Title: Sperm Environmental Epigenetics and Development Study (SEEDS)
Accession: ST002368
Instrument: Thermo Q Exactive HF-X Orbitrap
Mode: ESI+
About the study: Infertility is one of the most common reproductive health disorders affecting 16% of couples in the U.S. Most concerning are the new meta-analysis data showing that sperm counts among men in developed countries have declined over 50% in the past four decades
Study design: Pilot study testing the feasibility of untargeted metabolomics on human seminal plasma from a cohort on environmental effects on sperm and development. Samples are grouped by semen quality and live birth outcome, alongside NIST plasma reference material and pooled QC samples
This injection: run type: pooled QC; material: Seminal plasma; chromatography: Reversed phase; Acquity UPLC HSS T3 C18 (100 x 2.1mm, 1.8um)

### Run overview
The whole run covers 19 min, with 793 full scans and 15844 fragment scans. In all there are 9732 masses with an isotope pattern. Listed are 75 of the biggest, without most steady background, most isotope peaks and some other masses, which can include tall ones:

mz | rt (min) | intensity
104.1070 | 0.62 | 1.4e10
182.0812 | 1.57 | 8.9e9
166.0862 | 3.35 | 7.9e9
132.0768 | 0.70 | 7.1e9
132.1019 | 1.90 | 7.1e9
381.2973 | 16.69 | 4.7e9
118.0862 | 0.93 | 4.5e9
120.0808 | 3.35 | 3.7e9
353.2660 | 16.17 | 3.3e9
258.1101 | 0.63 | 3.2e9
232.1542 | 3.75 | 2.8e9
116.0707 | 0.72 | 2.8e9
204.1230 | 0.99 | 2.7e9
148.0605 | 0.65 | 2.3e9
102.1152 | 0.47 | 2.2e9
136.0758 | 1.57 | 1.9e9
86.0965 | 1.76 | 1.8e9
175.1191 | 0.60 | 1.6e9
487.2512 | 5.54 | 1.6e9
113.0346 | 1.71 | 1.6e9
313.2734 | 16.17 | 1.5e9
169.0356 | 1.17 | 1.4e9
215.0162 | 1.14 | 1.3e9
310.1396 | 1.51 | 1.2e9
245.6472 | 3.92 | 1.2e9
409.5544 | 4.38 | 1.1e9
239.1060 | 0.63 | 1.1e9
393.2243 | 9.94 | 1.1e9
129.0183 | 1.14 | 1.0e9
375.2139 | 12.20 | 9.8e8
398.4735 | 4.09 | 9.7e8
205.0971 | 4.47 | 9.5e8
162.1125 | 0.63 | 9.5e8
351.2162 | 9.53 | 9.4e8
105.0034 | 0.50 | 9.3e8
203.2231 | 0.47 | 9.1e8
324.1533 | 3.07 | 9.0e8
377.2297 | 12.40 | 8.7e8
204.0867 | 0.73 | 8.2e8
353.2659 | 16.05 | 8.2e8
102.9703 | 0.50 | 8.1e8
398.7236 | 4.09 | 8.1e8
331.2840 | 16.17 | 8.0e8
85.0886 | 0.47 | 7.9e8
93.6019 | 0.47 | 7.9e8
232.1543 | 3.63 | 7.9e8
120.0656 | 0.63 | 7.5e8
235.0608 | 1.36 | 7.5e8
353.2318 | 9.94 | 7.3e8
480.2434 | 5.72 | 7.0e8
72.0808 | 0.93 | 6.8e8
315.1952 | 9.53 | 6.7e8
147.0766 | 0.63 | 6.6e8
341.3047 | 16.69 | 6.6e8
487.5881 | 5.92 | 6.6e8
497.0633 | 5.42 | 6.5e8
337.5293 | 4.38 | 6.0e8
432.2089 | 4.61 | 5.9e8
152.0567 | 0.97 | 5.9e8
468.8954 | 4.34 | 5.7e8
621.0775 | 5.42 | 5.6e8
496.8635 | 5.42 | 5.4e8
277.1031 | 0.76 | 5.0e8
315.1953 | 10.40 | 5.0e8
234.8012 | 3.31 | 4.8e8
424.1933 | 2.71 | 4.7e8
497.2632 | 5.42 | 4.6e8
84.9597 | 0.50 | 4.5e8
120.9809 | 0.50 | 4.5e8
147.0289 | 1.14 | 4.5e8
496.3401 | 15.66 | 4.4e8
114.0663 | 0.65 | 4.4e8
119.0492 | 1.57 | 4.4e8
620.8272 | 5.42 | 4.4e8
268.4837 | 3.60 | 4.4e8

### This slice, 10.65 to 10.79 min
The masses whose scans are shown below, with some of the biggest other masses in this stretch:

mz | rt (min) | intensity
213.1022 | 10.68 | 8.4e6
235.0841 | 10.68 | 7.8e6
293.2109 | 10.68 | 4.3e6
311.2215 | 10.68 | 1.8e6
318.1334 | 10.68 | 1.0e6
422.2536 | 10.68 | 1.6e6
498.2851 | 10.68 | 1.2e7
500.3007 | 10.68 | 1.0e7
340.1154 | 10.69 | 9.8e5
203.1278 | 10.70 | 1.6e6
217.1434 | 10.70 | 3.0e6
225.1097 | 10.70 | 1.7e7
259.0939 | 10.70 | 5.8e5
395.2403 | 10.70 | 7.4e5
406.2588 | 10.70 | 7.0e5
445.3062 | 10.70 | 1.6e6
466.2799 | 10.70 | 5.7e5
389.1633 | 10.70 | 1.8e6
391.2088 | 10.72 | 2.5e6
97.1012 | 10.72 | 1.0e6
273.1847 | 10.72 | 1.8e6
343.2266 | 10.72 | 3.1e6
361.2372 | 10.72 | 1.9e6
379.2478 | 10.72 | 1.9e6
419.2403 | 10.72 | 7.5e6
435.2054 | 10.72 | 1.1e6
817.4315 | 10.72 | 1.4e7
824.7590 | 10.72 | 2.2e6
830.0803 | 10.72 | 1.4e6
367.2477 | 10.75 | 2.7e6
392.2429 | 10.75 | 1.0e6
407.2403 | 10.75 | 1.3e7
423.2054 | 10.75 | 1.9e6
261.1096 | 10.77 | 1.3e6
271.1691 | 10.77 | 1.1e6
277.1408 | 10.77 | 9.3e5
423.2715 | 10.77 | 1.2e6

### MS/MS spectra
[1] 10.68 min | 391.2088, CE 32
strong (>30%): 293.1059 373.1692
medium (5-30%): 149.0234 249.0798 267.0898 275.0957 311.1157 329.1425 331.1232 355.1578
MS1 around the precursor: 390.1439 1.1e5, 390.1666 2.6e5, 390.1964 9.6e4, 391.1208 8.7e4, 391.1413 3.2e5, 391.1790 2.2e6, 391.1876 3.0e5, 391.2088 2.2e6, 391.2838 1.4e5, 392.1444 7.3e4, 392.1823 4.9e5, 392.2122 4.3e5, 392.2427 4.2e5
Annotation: Ion formula probably C20H32NaO6+. A better scan would help confirm this. The spectrum may be mixed.

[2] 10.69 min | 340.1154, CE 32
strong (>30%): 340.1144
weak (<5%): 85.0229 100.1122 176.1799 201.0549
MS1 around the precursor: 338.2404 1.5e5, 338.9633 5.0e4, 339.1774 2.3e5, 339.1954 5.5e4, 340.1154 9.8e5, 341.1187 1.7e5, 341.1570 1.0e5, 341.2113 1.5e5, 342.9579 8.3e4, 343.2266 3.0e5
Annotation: Ion formula probably C17H19NNaO5+. Confidence 0.71.
Structure candidates for C17H19NO5 [M+Na]+, most likely first:
- CCN(CC)CCOC(=O)c1cc2cc3c(cc2o1)OC=CO3 (0.10)
- none of these (0.90)
Peak assignments:
- 340.1144 = C17H19NNaO5+ precursor
- 201.0549 = C12H9O3+
- 100.1122 = C6H14N+

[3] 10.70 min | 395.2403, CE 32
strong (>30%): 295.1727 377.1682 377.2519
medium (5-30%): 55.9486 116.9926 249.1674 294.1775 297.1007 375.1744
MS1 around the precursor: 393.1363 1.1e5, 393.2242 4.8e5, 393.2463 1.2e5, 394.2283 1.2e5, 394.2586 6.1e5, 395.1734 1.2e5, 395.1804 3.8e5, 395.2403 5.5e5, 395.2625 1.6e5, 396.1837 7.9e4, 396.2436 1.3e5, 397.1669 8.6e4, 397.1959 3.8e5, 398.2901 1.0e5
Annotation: Ion formula probably C20H36NaO6+. A better scan would help confirm this. The spectrum may be mixed.

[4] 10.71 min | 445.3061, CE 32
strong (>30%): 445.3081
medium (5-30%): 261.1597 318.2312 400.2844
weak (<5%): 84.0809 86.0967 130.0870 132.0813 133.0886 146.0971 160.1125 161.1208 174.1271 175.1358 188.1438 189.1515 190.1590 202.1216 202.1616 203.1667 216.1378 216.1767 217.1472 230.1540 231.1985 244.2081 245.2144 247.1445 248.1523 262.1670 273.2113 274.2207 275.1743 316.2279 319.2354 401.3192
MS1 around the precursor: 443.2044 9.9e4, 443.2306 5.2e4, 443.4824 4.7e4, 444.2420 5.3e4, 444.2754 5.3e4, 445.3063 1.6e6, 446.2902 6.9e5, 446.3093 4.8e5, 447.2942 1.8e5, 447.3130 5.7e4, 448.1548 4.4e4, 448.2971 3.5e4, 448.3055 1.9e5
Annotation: Mass differences fit CH3NO to 400.2844. Formula candidates: C26H41N2O4+ 0.60. If right, neutral C26H40N2O4, [M+H]+. If C26H41N2O4+: assigned product ions: 400.2844 C25H38NO3+, 316.2279 C20H30NO2+, 261.1597 C15H21N2O2+, 247.1445 C14H19N2O2+, 230.1540 C15H20NO+, 216.1378 C14H18NO+, 190.1590 C13H20N+, 188.1438 C13H18N+, 174.1271 C12H16N+, 160.1125 C11H14N+, 146.0971 C10H12N+, 132.0813 C9H10N+, 130.0870 C6H12NO2+, 86.0967 C5H12N+, 84.0809 C5H10N+. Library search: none.

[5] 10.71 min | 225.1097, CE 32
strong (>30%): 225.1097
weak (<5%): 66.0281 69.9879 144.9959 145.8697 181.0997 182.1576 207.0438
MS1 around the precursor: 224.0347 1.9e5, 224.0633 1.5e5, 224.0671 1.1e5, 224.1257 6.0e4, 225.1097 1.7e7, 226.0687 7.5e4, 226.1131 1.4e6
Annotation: Ion formula probably C10H18NaO4+. Another ion of the same compound would help confirm this.

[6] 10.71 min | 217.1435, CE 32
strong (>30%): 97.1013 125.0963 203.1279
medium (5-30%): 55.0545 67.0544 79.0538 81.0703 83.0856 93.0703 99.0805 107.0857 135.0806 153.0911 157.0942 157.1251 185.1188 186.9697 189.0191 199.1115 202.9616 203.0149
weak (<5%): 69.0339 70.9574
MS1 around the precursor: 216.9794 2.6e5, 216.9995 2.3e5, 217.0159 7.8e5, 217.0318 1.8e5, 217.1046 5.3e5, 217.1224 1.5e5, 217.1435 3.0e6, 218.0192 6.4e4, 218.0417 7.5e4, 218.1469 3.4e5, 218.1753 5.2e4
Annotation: Tentatively Dimethyl azelate, COC(=O)CCCCCCCC(=O)OC or a related isomer (C11H20O4, [M+H]+). Confidence 0.52. Class: Fatty Acyls.
Structure candidates for C11H20O4 [M+H]+, most likely first:
- Dimethyl azelate, COC(=O)CCCCCCCC(=O)OC (0.40)
- 10-Methoxy-10-oxodecanoic acid, COC(=O)CCCCCCCCC(=O)O (0.04)
- none of these (0.56)
Peak assignments:
- 203.1279 = C10H19O4+
- 153.0911 = C9H13O2+
- 135.0806 = C9H11O+
- 125.0963 = C8H13O+
- 107.0857 = C8H11+
- 99.0805 = C6H11O+
- 97.1013 = C7H13+
- 93.0703 = C7H9+
- 83.0856 = C6H11+
- 81.0703 = C6H9+
- 79.0538 = C6H7+
- 69.0339 = C4H5O+
- 67.0544 = C5H7+
- 55.0545 = C4H7+

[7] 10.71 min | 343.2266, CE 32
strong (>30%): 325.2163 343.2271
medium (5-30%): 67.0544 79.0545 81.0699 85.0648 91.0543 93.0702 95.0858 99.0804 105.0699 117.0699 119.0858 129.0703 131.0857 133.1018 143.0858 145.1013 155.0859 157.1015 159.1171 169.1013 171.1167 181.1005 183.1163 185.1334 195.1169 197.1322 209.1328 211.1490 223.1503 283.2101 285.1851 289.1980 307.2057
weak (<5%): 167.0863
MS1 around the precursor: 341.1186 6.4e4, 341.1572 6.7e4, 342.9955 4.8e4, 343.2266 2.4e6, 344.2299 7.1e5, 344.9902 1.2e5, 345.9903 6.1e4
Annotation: The ion is C22H31O3+. Confidence 1.00.
Peak assignments:
- 343.2271 = C22H31O3+ precursor
- 325.2163 = C22H29O2+
- 307.2057 = C22H27O+
- 285.1851 = C19H25O2+
- 211.1490 = C16H19+
- 209.1328 = C16H17+
- 197.1322 = C15H17+
- 195.1169 = C15H15+
- 185.1334 = C14H17+
- 183.1163 = C14H15+
- 181.1005 = C14H13+
- 171.1167 = C13H15+
- 169.1013 = C13H13+
- 167.0863 = C13H11+
- 159.1171 = C12H15+
- 157.1015 = C12H13+
- 155.0859 = C12H11+
- 145.1013 = C11H13+
- 143.0858 = C11H11+
- 133.1018 = C10H13+
- 131.0857 = C10H11+
- 129.0703 = C10H9+
- 119.0858 = C9H11+
- 117.0699 = C9H9+
- 105.0699 = C8H9+
- 99.0804 = C6H11O+
- 95.0858 = C7H11+
- 93.0702 = C7H9+
- 91.0543 = C7H7+
- 85.0648 = C5H9O+
- 81.0699 = C6H9+
- 79.0545 = C6H7+
- 67.0544 = C5H7+

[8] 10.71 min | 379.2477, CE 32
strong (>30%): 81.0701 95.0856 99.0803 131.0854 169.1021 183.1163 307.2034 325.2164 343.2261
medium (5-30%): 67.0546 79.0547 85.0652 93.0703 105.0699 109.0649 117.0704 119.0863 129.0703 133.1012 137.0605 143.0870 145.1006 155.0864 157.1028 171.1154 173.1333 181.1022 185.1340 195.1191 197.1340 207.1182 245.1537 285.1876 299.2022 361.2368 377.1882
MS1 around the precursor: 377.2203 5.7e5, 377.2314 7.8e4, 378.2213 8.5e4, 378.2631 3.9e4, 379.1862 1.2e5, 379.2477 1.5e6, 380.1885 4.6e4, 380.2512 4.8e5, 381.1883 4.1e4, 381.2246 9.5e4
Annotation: The ion is C22H35O5+. Confidence 1.00.
Peak assignments:
- 361.2368 = C22H33O4+
- 343.2261 = C22H31O3+
- 325.2164 = C22H29O2+
- 245.1537 = C16H21O2+
- 183.1163 = C14H15+
- 181.1022 = C14H13+
- 173.1333 = C13H17+
- 169.1021 = C13H13+
- 155.0864 = C12H11+
- 145.1006 = C11H13+
- 137.0605 = C8H9O2+
- 133.1012 = C10H13+
- 131.0854 = C10H11+
- 129.0703 = C10H9+
- 119.0863 = C9H11+
- 117.0704 = C9H9+
- 109.0649 = C7H9O+
- 105.0699 = C8H9+
- 99.0803 = C6H11O+
- 95.0856 = C7H11+
- 93.0703 = C7H9+
- 85.0652 = C5H9O+
- 81.0701 = C6H9+
- 79.0547 = C6H7+
- 67.0546 = C5H7+

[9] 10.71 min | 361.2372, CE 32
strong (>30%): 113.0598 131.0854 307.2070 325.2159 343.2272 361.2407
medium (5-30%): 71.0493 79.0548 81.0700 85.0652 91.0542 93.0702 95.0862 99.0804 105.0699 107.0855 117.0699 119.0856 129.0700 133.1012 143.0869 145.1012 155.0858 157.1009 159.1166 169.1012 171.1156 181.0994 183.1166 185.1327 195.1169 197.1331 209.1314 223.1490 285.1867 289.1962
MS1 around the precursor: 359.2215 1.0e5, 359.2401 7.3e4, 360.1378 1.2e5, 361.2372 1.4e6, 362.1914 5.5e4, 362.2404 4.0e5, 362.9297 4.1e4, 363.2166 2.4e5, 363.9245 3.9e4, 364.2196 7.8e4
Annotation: Appears at about the same time as scan 8, and the two masses fit one molecule, C22H34O5, as [M+H]+ there and [M+H-H2O]+ here. That would make the ion C22H33O4+.
Peak assignments:
- 361.2407 = C22H33O4+ precursor
- 343.2272 = C22H31O3+
- 325.2159 = C22H29O2+
- 307.2070 = C22H27O+
- 197.1331 = C15H17+
- 185.1327 = C14H17+
- 183.1166 = C14H15+
- 159.1166 = C12H15+
- 157.1009 = C12H13+
- 145.1012 = C11H13+
- 133.1012 = C10H13+
- 131.0854 = C10H11+
- 119.0856 = C9H11+
- 117.0699 = C9H9+
- 113.0598 = C6H9O2+
- 107.0855 = C8H11+
- 105.0699 = C8H9+
- 95.0862 = C7H11+
- 93.0702 = C7H9+
- 91.0542 = C7H7+
- 85.0652 = C5H9O+
- 81.0700 = C6H9+
- 79.0548 = C6H7+
- 71.0493 = C4H7O+

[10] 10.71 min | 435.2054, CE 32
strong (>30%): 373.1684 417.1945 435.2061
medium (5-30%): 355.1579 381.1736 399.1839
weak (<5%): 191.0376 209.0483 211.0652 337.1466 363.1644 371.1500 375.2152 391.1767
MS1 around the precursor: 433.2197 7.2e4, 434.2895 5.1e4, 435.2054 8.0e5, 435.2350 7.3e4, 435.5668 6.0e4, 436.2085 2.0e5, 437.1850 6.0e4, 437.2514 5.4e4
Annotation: Mass differences fit H2O to 417.1945, 2 H2O to 399.1839, 3 H2O to 381.1736. No formula scored well. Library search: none.

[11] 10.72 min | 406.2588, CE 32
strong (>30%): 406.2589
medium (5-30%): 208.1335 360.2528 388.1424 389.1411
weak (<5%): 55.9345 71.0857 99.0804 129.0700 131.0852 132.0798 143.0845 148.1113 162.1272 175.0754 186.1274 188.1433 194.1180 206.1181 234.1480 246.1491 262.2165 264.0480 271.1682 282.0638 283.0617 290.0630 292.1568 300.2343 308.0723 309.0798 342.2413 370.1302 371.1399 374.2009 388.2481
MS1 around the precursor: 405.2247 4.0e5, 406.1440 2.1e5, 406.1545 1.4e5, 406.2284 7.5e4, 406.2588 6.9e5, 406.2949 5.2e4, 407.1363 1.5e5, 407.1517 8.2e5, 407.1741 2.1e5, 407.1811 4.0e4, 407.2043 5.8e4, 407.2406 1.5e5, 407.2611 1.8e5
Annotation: The ion is C23H36NO5+. A better scan would help confirm this. Confidence 0.97.
Peak assignments:
- 406.2589 = C23H36NO5+ precursor
- 388.2481 = C23H34NO4+
- 360.2528 = C22H34NO3+
- 262.2165 = C17H28NO+
- 246.1491 = C15H20NO2+
- 208.1335 = C12H18NO2+
- 206.1181 = C12H16NO2+
- 194.1180 = C11H16NO2+
- 188.1433 = C13H18N+
- 186.1274 = C13H16N+
- 175.0754 = C11H11O2+
- 162.1272 = C11H16N+
- 148.1113 = C10H14N+
- 131.0852 = C10H11+
- 129.0700 = C10H9+
- 99.0804 = C6H11O+
- 71.0857 = C5H11+

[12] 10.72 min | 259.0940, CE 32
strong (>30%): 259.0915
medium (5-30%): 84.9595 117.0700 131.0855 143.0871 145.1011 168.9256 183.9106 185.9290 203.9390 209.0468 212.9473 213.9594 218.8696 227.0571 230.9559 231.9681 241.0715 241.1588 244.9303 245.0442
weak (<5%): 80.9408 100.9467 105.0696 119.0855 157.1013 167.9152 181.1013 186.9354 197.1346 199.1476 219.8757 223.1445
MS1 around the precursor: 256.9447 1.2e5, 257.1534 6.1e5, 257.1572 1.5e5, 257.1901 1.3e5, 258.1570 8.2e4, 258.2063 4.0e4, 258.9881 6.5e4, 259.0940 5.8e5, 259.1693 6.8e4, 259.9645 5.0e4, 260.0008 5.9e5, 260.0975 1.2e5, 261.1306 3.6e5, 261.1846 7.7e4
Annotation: Fragments with one fitting formula: 157.1013 C12H13+, 145.1011 C11H13+, 131.0855 C10H11+, 119.0855 C9H11+, 117.0700 C9H9+, 105.0696 C8H9+. No formula scored well. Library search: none.

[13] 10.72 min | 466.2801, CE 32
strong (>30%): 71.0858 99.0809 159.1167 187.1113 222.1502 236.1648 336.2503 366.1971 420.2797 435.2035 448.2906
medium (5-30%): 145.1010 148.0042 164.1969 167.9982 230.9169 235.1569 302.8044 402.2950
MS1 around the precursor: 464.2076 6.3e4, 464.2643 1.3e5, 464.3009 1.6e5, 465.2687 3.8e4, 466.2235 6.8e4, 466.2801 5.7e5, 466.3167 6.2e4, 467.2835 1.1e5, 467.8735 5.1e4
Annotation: The ion is C25H40NO7+. A better scan would help confirm this.

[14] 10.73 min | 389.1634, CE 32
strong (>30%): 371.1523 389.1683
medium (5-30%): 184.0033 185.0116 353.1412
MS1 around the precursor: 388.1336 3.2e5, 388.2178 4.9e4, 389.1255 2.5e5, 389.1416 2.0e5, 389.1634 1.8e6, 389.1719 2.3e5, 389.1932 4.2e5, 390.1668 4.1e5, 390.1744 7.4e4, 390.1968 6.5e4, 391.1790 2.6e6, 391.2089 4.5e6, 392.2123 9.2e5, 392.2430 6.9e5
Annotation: Mass differences fit H2O to 371.1523. Formula candidates: C19H22FN4O4+ 0.34. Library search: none.

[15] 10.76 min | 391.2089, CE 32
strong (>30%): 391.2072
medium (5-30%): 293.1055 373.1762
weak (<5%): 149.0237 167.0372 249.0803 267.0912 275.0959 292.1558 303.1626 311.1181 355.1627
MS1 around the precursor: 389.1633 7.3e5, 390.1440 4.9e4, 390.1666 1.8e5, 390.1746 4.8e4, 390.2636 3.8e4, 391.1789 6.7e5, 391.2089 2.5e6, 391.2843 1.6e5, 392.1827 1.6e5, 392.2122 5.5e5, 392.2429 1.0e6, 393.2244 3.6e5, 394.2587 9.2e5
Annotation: Ion formula probably C20H32NaO6+. A better scan would help confirm this.

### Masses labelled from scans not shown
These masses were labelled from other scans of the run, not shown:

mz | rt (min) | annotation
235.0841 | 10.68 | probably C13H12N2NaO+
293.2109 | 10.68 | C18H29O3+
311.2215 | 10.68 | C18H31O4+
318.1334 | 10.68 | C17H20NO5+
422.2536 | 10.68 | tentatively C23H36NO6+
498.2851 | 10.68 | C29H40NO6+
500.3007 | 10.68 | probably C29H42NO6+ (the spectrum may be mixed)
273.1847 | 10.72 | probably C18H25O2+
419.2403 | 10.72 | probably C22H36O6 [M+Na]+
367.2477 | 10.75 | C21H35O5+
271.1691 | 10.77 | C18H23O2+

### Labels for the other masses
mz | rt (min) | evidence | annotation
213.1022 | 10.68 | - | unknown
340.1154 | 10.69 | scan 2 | tentatively C17H19NNaO5+
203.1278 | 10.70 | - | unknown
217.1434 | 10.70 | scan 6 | tentatively Dimethyl azelate or an isomer, C11H20O4 [M+H]+
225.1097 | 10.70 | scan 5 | tentatively C10H18NaO4+
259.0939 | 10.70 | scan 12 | unknown
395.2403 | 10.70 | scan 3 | tentatively C20H36NaO6+ (the spectrum may be mixed)
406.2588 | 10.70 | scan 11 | probably C23H36NO5+
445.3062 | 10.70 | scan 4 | unknown
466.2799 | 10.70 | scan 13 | probably C25H40NO7+
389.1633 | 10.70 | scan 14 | unknown
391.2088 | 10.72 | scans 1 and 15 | tentatively C20H32NaO6+ (the spectrum may be mixed)
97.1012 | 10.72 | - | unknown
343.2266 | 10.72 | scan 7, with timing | probably [M+H-2H2O]+ of the molecule that gives 379.2478 (C22H34O5)
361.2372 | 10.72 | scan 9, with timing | probably [M+H-H2O]+ of the molecule that gives 379.2478 (C22H34O5)
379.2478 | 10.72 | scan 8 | C22H35O5+, which with 361.2372 and 343.2266 fits [M+H]+ of C22H34O5
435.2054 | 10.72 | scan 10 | unknown
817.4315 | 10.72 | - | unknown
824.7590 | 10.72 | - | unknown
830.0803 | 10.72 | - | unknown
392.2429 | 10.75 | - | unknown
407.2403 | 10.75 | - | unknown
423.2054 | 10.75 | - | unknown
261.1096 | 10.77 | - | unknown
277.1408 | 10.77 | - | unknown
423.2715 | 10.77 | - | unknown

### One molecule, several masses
- At 10.72 min, 3 masses probably come from one molecule, C22H34O5: 379.2478 [M+H]+, 361.2372 [M+H-H2O]+ and 343.2266 [M+H-2H2O]+.